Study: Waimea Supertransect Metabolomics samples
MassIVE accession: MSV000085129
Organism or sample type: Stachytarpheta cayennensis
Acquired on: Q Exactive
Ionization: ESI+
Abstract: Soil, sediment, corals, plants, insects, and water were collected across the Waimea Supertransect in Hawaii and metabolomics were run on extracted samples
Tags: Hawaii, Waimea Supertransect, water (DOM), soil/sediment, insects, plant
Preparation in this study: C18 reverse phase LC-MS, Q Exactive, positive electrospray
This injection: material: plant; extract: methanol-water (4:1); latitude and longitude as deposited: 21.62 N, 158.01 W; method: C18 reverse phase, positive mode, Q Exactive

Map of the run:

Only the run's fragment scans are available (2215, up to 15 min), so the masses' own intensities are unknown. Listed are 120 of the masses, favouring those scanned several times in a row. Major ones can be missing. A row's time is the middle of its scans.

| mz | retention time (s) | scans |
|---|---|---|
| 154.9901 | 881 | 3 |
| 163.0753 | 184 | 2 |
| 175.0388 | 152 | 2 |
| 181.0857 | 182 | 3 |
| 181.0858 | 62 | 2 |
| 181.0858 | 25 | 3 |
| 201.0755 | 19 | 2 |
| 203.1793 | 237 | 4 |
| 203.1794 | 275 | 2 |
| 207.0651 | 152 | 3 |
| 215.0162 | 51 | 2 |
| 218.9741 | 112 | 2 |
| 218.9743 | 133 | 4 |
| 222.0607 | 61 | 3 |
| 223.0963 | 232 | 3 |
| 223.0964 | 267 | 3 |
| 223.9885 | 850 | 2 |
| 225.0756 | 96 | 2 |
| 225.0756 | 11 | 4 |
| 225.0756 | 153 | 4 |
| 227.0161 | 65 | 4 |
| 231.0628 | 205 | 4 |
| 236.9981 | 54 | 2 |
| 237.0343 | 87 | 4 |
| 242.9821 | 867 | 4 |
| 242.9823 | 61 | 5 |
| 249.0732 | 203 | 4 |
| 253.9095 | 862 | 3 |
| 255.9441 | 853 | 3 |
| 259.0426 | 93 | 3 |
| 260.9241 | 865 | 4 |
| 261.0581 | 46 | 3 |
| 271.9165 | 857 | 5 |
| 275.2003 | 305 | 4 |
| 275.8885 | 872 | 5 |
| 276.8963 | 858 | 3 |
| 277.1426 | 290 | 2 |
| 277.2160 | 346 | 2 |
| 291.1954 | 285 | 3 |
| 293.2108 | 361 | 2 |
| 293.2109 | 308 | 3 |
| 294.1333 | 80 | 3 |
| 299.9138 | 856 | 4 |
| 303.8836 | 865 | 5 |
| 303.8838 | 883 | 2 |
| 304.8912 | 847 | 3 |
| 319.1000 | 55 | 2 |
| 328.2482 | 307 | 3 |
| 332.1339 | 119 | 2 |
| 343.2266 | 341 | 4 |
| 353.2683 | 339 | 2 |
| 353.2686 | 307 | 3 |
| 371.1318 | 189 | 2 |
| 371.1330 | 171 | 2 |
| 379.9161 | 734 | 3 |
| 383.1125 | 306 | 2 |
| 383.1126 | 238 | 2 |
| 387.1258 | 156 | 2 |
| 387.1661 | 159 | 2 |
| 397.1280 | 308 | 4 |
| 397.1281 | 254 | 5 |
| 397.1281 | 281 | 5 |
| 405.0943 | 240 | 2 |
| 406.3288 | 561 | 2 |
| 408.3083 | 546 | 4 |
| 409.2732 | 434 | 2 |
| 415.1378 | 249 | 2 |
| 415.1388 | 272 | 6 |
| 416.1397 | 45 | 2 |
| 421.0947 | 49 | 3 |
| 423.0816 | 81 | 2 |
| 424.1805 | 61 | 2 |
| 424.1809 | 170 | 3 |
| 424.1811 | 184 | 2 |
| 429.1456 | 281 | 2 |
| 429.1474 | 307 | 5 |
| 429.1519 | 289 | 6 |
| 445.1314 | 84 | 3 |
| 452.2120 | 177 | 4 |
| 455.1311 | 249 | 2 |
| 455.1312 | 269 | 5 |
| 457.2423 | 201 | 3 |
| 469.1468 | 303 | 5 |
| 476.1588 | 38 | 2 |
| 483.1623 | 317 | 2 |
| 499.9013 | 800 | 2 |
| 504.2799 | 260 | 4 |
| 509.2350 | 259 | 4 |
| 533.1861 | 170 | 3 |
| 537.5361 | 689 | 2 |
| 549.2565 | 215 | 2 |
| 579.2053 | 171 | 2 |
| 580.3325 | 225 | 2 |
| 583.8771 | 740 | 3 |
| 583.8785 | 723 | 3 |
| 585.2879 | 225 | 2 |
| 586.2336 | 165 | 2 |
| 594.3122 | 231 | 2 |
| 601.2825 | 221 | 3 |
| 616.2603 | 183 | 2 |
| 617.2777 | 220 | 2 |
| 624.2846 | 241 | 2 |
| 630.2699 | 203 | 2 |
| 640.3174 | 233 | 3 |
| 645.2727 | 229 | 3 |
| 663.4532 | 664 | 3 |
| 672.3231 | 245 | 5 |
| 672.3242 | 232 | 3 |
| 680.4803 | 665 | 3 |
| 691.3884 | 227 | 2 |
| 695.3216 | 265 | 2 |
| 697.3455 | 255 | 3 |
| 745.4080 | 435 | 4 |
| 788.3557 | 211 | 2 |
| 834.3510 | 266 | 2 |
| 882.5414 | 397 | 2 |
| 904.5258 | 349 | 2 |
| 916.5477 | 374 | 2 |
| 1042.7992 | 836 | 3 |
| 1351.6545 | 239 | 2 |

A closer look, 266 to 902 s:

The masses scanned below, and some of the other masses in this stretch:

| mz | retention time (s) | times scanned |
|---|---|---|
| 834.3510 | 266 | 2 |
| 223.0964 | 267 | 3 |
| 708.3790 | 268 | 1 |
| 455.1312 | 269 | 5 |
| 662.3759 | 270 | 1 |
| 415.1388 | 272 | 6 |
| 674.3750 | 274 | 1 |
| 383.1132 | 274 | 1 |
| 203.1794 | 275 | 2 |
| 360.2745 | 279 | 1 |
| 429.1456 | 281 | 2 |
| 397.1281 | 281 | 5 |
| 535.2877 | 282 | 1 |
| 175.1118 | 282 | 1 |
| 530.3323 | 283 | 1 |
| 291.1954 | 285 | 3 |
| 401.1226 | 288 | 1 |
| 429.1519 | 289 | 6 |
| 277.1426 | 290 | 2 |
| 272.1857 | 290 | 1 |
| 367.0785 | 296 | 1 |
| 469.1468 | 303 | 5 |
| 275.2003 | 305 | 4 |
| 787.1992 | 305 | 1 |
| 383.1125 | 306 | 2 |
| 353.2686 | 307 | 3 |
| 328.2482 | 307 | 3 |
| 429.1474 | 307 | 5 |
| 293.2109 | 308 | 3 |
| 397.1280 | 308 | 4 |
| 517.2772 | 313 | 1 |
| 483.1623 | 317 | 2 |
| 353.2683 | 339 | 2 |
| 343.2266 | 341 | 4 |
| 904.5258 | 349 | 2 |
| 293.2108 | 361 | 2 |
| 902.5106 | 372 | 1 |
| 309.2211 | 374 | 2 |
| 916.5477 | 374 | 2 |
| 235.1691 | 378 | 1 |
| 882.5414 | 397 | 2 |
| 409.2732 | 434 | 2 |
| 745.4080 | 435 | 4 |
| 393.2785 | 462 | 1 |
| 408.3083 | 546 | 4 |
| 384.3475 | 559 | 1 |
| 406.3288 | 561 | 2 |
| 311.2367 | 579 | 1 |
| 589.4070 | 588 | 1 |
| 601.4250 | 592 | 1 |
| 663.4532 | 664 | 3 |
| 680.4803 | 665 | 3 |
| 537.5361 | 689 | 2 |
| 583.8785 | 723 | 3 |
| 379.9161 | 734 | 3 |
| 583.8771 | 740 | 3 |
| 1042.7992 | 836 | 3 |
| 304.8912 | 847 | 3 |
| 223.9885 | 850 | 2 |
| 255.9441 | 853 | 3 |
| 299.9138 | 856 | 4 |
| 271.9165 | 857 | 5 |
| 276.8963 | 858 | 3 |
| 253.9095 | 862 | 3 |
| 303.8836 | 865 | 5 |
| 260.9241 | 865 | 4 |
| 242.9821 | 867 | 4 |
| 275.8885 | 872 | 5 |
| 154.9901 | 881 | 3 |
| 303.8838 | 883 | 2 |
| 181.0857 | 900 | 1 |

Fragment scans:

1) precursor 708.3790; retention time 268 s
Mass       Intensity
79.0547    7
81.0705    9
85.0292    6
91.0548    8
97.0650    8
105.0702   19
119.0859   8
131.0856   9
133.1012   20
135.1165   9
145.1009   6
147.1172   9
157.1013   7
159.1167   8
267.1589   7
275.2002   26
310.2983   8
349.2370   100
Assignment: C33H58NO15+; most likely C33H54O15 as [M+NH4]+. No structure assigned. Confidence 0.90.
Peaks:
- 79.0547 C6H7+
- 81.0705 C6H9+
- 85.0292 C4H5O2+
- 91.0548 C7H7+
- 97.0650 C6H9O+
- 105.0702 C8H9+
- 119.0859 C9H11+
- 131.0856 C10H11+
- 133.1012 C10H13+
- 135.1165 C10H15+
- 145.1009 C11H13+
- 147.1172 C11H15+
- 157.1013 C12H13+
- 159.1167 C12H15+
- 267.1589 C15H23O4+
- 275.2002 C18H27O2+
- 349.2370 C21H33O4+
Structure candidates for C33H54O15 [M+NH4]+, most likely first:
- CCC=CCC1C(=O)C=CC1CCCCCCCC(=O)OC(CO)COC1OC(COC2OC(CO)C(O)C(O)C2O)C(O)C(O)C1O 0.05
- CCC=CCC1C(=O)C=CC1CCCCCCCC(=O)OCC(O)COC1OC(COC2OC(CO)C(O)C(O)C2O)C(O)C(O)C1O (in silico) 0.05
- something else 0.90

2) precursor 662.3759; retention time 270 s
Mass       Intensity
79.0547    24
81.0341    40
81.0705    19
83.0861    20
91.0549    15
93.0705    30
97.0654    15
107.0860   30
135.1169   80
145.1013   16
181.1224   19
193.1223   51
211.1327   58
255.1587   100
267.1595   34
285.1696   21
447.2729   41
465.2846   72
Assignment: C32H56NO13+; most likely C32H52O13 as [M+NH4]+. No structure assigned. Confidence 0.91.
Peaks:
- 79.0547 C6H7+
- 81.0341 C5H5O+
- 81.0705 C6H9+
- 83.0861 C6H11+
- 91.0549 C7H7+
- 93.0705 C7H9+
- 97.0654 C6H9O+
- 107.0860 C8H11+
- 135.1169 C10H15+
- 145.1013 C11H13+
- 181.1224 C11H17O2+
- 193.1223 C12H17O2+
- 211.1327 C12H19O3+
- 255.1587 C14H23O4+
- 267.1595 C15H23O4+
- 285.1696 C15H25O5+
- 465.2846 C26H41O7+

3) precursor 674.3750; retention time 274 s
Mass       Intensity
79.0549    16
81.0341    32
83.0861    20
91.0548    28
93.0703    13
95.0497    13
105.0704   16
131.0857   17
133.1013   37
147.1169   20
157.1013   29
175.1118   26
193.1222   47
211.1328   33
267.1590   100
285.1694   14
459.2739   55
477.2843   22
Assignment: C33H56NO13+; most likely C33H52O13 as [M+NH4]+. No structure assigned. Confidence 0.90.
Peaks:
- 79.0549 C6H7+
- 81.0341 C5H5O+
- 83.0861 C6H11+
- 91.0548 C7H7+
- 93.0703 C7H9+
- 95.0497 C6H7O+
- 105.0704 C8H9+
- 131.0857 C10H11+
- 133.1013 C10H13+
- 147.1169 C11H15+
- 157.1013 C12H13+
- 175.1118 C12H15O+
- 193.1222 C12H17O2+
- 211.1328 C12H19O3+
- 267.1590 C15H23O4+
- 285.1694 C15H25O5+
- 477.2843 C27H41O7+

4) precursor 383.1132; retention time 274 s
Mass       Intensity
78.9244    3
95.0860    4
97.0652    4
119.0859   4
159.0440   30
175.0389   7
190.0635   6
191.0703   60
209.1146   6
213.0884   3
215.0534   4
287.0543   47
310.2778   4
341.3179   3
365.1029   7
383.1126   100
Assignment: Precursor loses H2O to 365.1029. By mass alone: 119.0859 C9H11+, 97.0652 C6H9O+, 95.0860 C7H11+.

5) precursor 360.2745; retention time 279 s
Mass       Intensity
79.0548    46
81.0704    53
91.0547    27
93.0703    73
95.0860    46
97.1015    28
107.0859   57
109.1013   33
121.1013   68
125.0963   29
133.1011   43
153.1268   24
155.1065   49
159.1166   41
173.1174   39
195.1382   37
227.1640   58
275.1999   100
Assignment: C19H38NO5+; most likely C19H34O5 as [M+NH4]+. No structure assigned. Confidence 0.92.
Peaks:
- 79.0548 C6H7+
- 81.0704 C6H9+
- 91.0547 C7H7+
- 93.0703 C7H9+
- 95.0860 C7H11+
- 97.1015 C7H13+
- 107.0859 C8H11+
- 109.1013 C8H13+
- 121.1013 C9H13+
- 125.0963 C8H13O+
- 133.1011 C10H13+
- 153.1268 C10H17O+
- 155.1065 C9H15O2+
- 159.1166 C12H15+
- 173.1174 C9H17O3+
- 195.1382 C12H19O2+
- 227.1640 C13H23O3+
- 275.1999 C18H27O2+

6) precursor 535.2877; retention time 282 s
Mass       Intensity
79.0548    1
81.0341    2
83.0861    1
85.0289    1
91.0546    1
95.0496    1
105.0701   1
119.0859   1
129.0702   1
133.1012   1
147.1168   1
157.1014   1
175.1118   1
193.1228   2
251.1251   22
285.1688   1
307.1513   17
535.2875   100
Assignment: C27H44NaO9+; most likely C27H44O9 as [M+Na]+. No structure assigned. Confidence 0.99.
Peaks:
- 79.0548 C6H7+
- 81.0341 C5H5O+
- 83.0861 C6H11+
- 85.0289 C4H5O2+
- 91.0546 C7H7+
- 95.0496 C6H7O+
- 119.0859 C9H11+
- 129.0702 C10H9+
- 133.1012 C10H13+
- 147.1168 C11H15+
- 157.1014 C12H13+
- 193.1228 C12H17O2+
- 251.1251 C12H20NaO4+
- 285.1688 C15H25O5+
- 307.1513 C15H24NaO5+
- 535.2875 precursor

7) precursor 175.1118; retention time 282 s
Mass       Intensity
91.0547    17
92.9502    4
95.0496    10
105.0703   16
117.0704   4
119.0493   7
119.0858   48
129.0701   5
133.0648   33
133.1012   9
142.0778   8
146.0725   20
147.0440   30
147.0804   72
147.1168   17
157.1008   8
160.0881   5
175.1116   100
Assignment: Composition C12H15O+; not identified further. Confidence 0.99.
Peaks:
- 91.0547 C7H7+ (C5H8O lost)
- 95.0496 C6H7O+ (C6H8 lost)
- 105.0703 C8H9+ (C4H6O lost)
- 117.0704 C9H9+ (C3H6O lost)
- 119.0493 C8H7O+ (C4H8 lost)
- 119.0858 C9H11+ (C3H4O lost)
- 129.0701 C10H9+ (C2H6O lost)
- 133.0648 C9H9O+ (C3H6 lost)
- 133.1012 C10H13+ (C2H2O lost)
- 142.0778 C11H10+•
- 146.0725 C10H10O+•
- 147.0804 C10H11O+ (C2H4 lost)
- 147.1168 C11H15+ (CO lost)
- 157.1008 C12H13+ (H2O lost)
- 175.1116 precursor

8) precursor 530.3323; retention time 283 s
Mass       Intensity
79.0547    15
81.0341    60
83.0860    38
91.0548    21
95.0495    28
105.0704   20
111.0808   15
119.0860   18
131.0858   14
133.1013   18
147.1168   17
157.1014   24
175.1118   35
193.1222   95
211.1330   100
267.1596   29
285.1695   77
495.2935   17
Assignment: Appears at about the same time as scan 6, and the two masses fit one molecule, C27H44O9, as [M+Na]+ there and [M+NH4]+ here. So this ion is probably C27H48NO9+.
Peaks:
- 79.0547 C6H7+
- 81.0341 C5H5O+
- 83.0860 C6H11+
- 91.0548 C7H7+
- 95.0495 C6H7O+
- 105.0704 C8H9+
- 111.0808 C7H11O+
- 119.0860 C9H11+
- 131.0858 C10H11+
- 133.1013 C10H13+
- 147.1168 C11H15+
- 157.1014 C12H13+
- 175.1118 C12H15O+
- 193.1222 C12H17O2+
- 211.1330 C12H19O3+
- 267.1596 C15H23O4+
- 285.1695 C15H25O5+

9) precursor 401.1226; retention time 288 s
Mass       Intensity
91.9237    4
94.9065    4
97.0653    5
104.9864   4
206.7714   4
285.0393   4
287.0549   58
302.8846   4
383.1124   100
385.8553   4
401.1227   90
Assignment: C21H21O8+; most likely C21H20O8 as [M+H]+. No structure assigned. Confidence 0.90.
Peaks:
- 97.0653 C6H9O+
- 285.0393 C15H9O6+
- 287.0549 C15H11O6+
- 383.1124 C21H19O7+ (H2O lost)
- 401.1227 precursor

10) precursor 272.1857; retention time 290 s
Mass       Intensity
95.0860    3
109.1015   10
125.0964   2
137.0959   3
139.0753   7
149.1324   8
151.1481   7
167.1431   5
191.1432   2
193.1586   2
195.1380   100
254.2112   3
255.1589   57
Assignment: Composition C14H26NO4+; not identified further. Confidence 1.00.
Peaks:
- 109.1015 C8H13+
- 139.0753 C8H11O2+
- 149.1324 C11H17+
- 151.1481 C11H19+
- 167.1431 C11H19O+
- 195.1380 C12H19O2+ (C2H7NO2 lost)
- 255.1589 C14H23O4+ (NH3 lost)

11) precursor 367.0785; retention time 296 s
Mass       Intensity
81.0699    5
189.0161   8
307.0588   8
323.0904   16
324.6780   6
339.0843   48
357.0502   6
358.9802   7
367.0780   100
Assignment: C18H16NaO7+; most likely C18H16O7 as [M+Na]+. No structure assigned. Confidence 0.90.
Peaks:
- 81.0699 C6H9+
- 189.0161 C8H6NaO4+
- 307.0588 C16H12NaO5+ (C2H4O2 lost)
- 339.0843 C17H16NaO6+ (CO lost)
- 367.0780 precursor

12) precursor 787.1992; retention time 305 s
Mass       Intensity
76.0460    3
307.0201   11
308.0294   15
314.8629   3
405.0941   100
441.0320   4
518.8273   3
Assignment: Composition C42H36NaO14+; not identified further. This ion alone may not settle the call. Confidence 0.93.
Peaks:
- 308.0294 C15H9NaO6+•
- 405.0941 C21H18NaO7+

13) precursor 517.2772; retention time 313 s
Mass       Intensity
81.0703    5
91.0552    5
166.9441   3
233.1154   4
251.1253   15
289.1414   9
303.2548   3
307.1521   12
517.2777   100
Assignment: C27H42NaO8+; most likely C27H42O8 as [M+Na]+. No structure assigned. Confidence 0.96.
Peaks:
- 81.0703 C6H9+
- 91.0552 C7H7+
- 233.1154 C12H18NaO3+
- 251.1253 C12H20NaO4+
- 289.1414 C15H22NaO4+
- 307.1521 C15H24NaO5+
- 517.2777 precursor

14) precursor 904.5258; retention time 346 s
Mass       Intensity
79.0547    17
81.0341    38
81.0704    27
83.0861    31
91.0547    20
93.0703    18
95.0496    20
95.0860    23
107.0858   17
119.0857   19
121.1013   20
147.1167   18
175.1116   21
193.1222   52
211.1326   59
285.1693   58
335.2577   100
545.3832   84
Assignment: C45H78NO17+; most likely C45H74O17 as [M+NH4]+. No structure assigned. Confidence 0.97.
Peaks:
- 79.0547 C6H7+
- 81.0341 C5H5O+
- 81.0704 C6H9+
- 83.0861 C6H11+
- 91.0547 C7H7+
- 93.0703 C7H9+
- 95.0496 C6H7O+
- 95.0860 C7H11+
- 107.0858 C8H11+
- 119.0857 C9H11+
- 121.1013 C9H13+
- 147.1167 C11H15+
- 175.1116 C12H15O+
- 193.1222 C12H17O2+
- 211.1326 C12H19O3+
- 285.1693 C15H25O5+
- 335.2577 C21H35O3+
- 545.3832 C33H53O6+

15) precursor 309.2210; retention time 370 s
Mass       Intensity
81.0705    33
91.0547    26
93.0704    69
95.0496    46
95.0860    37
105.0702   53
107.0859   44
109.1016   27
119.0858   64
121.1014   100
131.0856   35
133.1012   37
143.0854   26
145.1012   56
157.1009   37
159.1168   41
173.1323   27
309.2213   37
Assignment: Composition C22H29O+; not identified further. Confidence 0.97.
Peaks:
- 81.0705 C6H9+
- 91.0547 C7H7+
- 93.0704 C7H9+
- 95.0496 C6H7O+
- 95.0860 C7H11+
- 105.0702 C8H9+
- 107.0859 C8H11+
- 109.1016 C8H13+
- 119.0858 C9H11+
- 121.1014 C9H13+
- 131.0856 C10H11+
- 133.1012 C10H13+
- 143.0854 C11H11+
- 145.1012 C11H13+
- 157.1009 C12H13+
- 159.1168 C12H15+
- 173.1323 C13H17+
- 309.2213 precursor
Structure candidates, most likely first:
- CC(C=CC=C(C)C=CC1C(C)=CC(O)CC1(C)C)=CC=CC=O as [M+H-H2O]+ 0.19
- CC(C=CC=C(C)C=CC=CC1=C(C)C=CCC1(C)C)=CC=O as [M+H]+ 0.11
- 2,6,11,15-tetramethyloctadeca-2,4,6,8,10,12,14,16-octaenal, CC=CC(C)=CC=CC(C)=CC=CC=C(C)C=CC=C(C)C=O as [M+H]+ 0.04
- something else 0.66

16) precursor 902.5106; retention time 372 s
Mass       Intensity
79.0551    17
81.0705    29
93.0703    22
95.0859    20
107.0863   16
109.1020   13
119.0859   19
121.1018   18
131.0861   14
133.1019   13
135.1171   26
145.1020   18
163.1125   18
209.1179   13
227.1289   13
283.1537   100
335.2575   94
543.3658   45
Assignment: C45H76NO17+; most likely C45H72O17 as [M+NH4]+. No structure assigned. Confidence 0.92.
Peaks:
- 79.0551 C6H7+
- 81.0705 C6H9+
- 93.0703 C7H9+
- 95.0859 C7H11+
- 107.0863 C8H11+
- 109.1020 C8H13+
- 119.0859 C9H11+
- 121.1018 C9H13+
- 131.0861 C10H11+
- 133.1019 C10H13+
- 135.1171 C10H15+
- 145.1020 C11H13+
- 163.1125 C11H15O+
- 209.1179 C12H17O3+
- 283.1537 C15H23O5+
- 335.2575 C21H35O3+

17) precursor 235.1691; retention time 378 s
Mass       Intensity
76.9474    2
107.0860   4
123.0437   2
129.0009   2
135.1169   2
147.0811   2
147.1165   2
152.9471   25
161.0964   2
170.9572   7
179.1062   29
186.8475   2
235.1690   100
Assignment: Composition C15H23O2+; not identified further. Confidence 0.91.
Peaks:
- 107.0860 C8H11+
- 123.0437 C7H7O2+
- 135.1169 C10H15+
- 147.0811 C10H11O+ (C5H12O lost)
- 147.1165 C11H15+ (C4H8O2 lost)
- 161.0964 C11H13O+ (C4H10O lost)
- 179.1062 C11H15O2+ (C4H8 lost)
- 235.1690 precursor
Structure candidates for C15H22O2 [M+H]+, most likely first:
- butyl 4-tert-butylbenzoate, CCCCOC(=O)c1ccc(C(C)(C)C)cc1 0.07
- butan-2-yl 4-tert-butylbenzoate, CCC(C)OC(=O)c1ccc(C(C)(C)C)cc1 0.06
- something else 0.87

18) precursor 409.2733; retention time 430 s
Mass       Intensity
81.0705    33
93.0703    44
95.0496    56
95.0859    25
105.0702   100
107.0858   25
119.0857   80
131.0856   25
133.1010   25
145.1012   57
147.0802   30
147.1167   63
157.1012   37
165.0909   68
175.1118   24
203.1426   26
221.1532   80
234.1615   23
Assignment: Composition C27H37O3+; not identified further. Confidence 0.99. Likely class: Prenol lipids.
Peaks:
- 81.0705 C6H9+
- 93.0703 C7H9+
- 95.0496 C6H7O+
- 95.0859 C7H11+
- 105.0702 C8H9+
- 107.0858 C8H11+
- 119.0857 C9H11+
- 131.0856 C10H11+
- 133.1010 C10H13+
- 145.1012 C11H13+
- 147.0802 C10H11O+
- 147.1167 C11H15+
- 157.1012 C12H13+
- 165.0909 C10H13O2+
- 175.1118 C12H15O+
- 203.1426 C14H19O+
- 221.1532 C14H21O2+
- 234.1615 C15H22O2+•

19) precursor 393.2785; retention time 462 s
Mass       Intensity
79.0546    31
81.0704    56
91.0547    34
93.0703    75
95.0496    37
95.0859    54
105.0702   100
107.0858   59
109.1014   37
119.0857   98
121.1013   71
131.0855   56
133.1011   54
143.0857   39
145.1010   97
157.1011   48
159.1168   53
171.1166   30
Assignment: C27H37O2+; most likely C27H36O2 as [M+H]+. No structure assigned. Confidence 0.75. Likely class: Prenol lipids.
Peaks:
- 79.0546 C6H7+
- 81.0704 C6H9+
- 91.0547 C7H7+
- 93.0703 C7H9+
- 95.0496 C6H7O+
- 95.0859 C7H11+
- 105.0702 C8H9+
- 107.0858 C8H11+
- 109.1014 C8H13+
- 119.0857 C9H11+
- 121.1013 C9H13+
- 131.0855 C10H11+
- 133.1011 C10H13+
- 143.0857 C11H11+
- 145.1010 C11H13+
- 157.1011 C12H13+
- 159.1168 C12H15+
- 171.1166 C13H15+
Structure candidates for C27H36O2 [M+H]+, most likely first:
- 3-hydroxy-10'-apo-alpha-carotenal, CC(C=CC=O)=CC=CC=C(C)C=CC=C(C)C=CC1C(C)=CC(O)CC1(C)C 0.37
- something else 0.63

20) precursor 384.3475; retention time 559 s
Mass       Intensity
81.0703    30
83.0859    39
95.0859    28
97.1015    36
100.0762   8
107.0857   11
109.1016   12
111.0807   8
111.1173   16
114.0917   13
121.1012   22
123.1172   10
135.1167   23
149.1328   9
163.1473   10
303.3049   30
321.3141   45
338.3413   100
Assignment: C23H46NO3+; most likely C23H45NO3 as [M+H]+. No structure assigned. Confidence 0.97.
Peaks:
- 81.0703 C6H9+
- 83.0859 C6H11+
- 95.0859 C7H11+
- 97.1015 C7H13+
- 100.0762 C5H10NO+
- 107.0857 C8H11+
- 109.1016 C8H13+
- 111.0807 C7H11O+
- 111.1173 C8H15+
- 114.0917 C6H12NO+
- 121.1012 C9H13+
- 123.1172 C9H15+
- 135.1167 C10H15+
- 149.1328 C11H17+
- 163.1473 C12H19+
- 303.3049 C22H39+
- 338.3413 C22H44NO+ (CH2O2 lost)
Structure candidates for C23H45NO3 [M+H]+, most likely first:
- 23-amino-23-oxotricosanoic acid, NC(=O)CCCCCCCCCCCCCCCCCCCCCC(=O)O 0.14
- something else 0.86

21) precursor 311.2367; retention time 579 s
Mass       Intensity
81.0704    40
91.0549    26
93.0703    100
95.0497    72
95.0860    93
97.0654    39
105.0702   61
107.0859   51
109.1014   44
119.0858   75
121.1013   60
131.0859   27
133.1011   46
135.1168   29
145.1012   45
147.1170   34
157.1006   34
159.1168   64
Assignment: Composition C22H31O+; not identified further. Confidence 0.99.
Peaks:
- 81.0704 C6H9+
- 91.0549 C7H7+
- 93.0703 C7H9+
- 95.0497 C6H7O+
- 95.0860 C7H11+
- 97.0654 C6H9O+
- 105.0702 C8H9+
- 107.0859 C8H11+
- 109.1014 C8H13+
- 119.0858 C9H11+
- 121.1013 C9H13+
- 131.0859 C10H11+
- 133.1011 C10H13+
- 135.1168 C10H15+
- 145.1012 C11H13+
- 147.1170 C11H15+
- 157.1006 C12H13+
- 159.1168 C12H15+
Structure candidates, most likely first:
- Desogestrel, C#CC1(O)CCC2C3CCC4=CCCCC4C3C(=C)CC21CC as [M+H]+ 0.07
- CC(C=CC=C(C)C1=CC2=C(C)CCCC2(C)CCC1)=CC=O as [M+H]+ 0.07
- CC(C=CC=C(C)C1=CC2=C(CCC1)CCCC2(C)C)=CC=O as [M+H]+ 0.06
- CC12Cc3cocc3CC1CCC1C2CCC2(C)C1CCC2(C)O as [M+H-H2O]+ 0.04
- something else 0.76

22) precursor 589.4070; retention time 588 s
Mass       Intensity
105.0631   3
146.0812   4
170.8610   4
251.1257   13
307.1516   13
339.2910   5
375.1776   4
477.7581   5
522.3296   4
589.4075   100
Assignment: Best ion formula, uncertain: C30H62KO8+. This ion alone may not settle the call.

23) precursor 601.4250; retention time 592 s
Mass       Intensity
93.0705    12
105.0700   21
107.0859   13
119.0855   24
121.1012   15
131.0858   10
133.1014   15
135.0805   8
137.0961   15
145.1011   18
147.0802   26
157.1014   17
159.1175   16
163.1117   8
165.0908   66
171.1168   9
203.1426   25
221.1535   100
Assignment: Composition C40H57O4+; not identified further. Confidence 1.00. Likely class: Prenol lipids.
Peaks:
- 93.0705 C7H9+
- 105.0700 C8H9+
- 107.0859 C8H11+
- 119.0855 C9H11+
- 121.1012 C9H13+
- 131.0858 C10H11+
- 133.1014 C10H13+
- 135.0805 C9H11O+
- 137.0961 C9H13O+
- 145.1011 C11H13+
- 147.0802 C10H11O+
- 157.1014 C12H13+
- 159.1175 C12H15+
- 163.1117 C11H15O+
- 165.0908 C10H13O2+
- 171.1168 C13H15+
- 203.1426 C14H19O+
- 221.1535 C14H21O2+

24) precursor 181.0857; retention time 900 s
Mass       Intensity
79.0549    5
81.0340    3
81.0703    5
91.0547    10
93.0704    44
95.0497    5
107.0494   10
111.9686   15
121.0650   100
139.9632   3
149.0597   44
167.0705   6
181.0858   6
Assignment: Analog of 2,6-Dimethoxy-4-methylphenol (COc1cc(C)cc(OC)c1O); mass difference +12.0000, +C. Ion C10H13O3+, neutral C10H12O3. The link is tentative.
Peaks:
- 79.0549 C6H7+
- 81.0340 C5H5O+
- 81.0703 C6H9+
- 91.0547 C7H7+ (C3H6O3 lost)
- 93.0704 C7H9+ (C3H4O3 lost)
- 95.0497 C6H7O+ (C4H6O2 lost)
- 107.0494 C7H7O+ (C3H6O2 lost)
- 121.0650 C8H9O+ (C2H4O2 lost)
- 149.0597 C9H9O2+ (CH4O lost)
- 181.0858 precursor

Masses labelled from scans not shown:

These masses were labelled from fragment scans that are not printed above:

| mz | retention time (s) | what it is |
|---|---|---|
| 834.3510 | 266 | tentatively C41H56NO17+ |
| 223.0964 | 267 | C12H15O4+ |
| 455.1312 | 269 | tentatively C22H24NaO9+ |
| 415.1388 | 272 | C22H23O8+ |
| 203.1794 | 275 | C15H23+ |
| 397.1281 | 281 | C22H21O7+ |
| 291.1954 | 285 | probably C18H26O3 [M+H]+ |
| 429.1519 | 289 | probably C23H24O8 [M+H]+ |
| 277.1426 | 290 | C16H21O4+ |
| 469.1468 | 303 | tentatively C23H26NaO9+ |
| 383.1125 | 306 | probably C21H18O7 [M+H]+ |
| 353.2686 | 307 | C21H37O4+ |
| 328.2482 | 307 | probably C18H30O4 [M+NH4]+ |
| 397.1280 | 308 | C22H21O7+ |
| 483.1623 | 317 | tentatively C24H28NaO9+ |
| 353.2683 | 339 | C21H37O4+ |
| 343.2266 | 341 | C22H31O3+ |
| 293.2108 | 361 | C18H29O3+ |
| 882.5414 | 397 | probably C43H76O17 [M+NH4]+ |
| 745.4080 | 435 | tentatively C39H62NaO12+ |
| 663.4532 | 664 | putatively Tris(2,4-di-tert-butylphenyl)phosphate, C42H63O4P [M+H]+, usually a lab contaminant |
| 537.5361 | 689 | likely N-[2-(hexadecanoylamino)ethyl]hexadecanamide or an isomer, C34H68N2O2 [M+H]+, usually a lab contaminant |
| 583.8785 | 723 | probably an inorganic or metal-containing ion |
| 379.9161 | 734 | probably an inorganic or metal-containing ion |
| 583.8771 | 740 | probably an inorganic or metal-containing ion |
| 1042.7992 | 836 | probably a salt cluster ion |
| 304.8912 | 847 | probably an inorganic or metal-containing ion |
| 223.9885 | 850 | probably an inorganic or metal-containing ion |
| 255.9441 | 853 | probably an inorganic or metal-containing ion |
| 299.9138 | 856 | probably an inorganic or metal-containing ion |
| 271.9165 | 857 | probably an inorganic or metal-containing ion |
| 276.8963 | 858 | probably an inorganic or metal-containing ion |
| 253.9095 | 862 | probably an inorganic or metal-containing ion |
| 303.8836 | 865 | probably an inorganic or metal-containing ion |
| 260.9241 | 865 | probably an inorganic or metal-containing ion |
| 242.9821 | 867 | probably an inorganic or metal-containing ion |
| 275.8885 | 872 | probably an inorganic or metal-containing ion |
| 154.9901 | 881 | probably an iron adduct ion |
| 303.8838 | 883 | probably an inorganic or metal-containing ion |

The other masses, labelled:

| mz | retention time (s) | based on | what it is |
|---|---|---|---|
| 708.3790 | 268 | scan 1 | probably C33H54O15 [M+NH4]+ |
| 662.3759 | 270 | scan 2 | probably C32H52O13 [M+NH4]+ |
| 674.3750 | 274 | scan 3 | probably C33H52O13 [M+NH4]+ |
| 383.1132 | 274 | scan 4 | no label |
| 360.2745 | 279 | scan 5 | probably C19H34O5 [M+NH4]+ |
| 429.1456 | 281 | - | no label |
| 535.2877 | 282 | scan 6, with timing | probably [M+Na]+ of the molecule that gives 530.3323 (C27H44O9) |
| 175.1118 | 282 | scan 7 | C12H15O+ |
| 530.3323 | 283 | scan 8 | probably C27H44O9 [M+NH4]+ |
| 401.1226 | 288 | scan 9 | probably C21H20O8 [M+H]+ |
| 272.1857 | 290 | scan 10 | C14H26NO4+ |
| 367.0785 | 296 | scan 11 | probably C18H16O7 [M+Na]+ |
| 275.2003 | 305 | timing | probably [M+H-2H2O]+ of the molecule that gives 328.2482 (C18H30O4) |
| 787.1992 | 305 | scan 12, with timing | probably [2M+Na]+ of the molecule that gives 383.1125 (C21H18O7) |
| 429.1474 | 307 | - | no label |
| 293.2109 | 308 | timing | probably [M+H-H2O]+ of the molecule that gives 328.2482 (C18H30O4) |
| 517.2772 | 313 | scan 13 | probably C27H42O8 [M+Na]+ |
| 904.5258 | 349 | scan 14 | probably C45H74O17 [M+NH4]+ |
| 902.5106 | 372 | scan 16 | probably C45H72O17 [M+NH4]+ |
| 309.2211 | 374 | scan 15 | C22H29O+ |
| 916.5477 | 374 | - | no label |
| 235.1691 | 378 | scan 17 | C15H23O2+ |
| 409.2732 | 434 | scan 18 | C27H37O3+ |
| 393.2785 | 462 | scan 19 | probably C27H36O2 [M+H]+ |
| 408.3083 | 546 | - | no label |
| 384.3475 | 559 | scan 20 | probably C23H45NO3 [M+H]+ |
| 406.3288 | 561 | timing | probably [M+Na]+ of the molecule that gives 384.3475 (C23H45NO3) |
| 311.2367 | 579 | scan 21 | C22H31O+ |
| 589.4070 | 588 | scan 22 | tentatively C30H62KO8+ |
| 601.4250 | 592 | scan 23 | C40H57O4+ |
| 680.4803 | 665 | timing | probably [M+NH4]+ of the molecule that gives 663.4532 (putatively Tris(2,4-di-tert-butylphenyl)phosphate), usually a lab contaminant |
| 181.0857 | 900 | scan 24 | C10H13O3+ |

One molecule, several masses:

- At 283 s, 2 masses probably come from one molecule, C27H44O9: 530.3323 [M+NH4]+ and 535.2877 [M+Na]+.
- At 306 s, 2 masses probably come from one molecule, C21H18O7: 383.1125 [M+H]+ and 787.1992 [2M+Na]+.
- At 307 s, 3 masses probably come from one molecule, C18H30O4: 328.2482 [M+NH4]+, 293.2109 [M+H-H2O]+ and 275.2003 [M+H-2H2O]+.
- At 559 s, 2 masses probably come from one molecule, C23H45NO3: 384.3475 [M+H]+ and 406.3288 [M+Na]+.
- At 664 s, 2 masses probably come from one molecule, putatively Tris(2,4-di-tert-butylphenyl)phosphate (C42H63O4P), usually a lab contaminant: 663.4532 [M+H]+ and 680.4803 [M+NH4]+.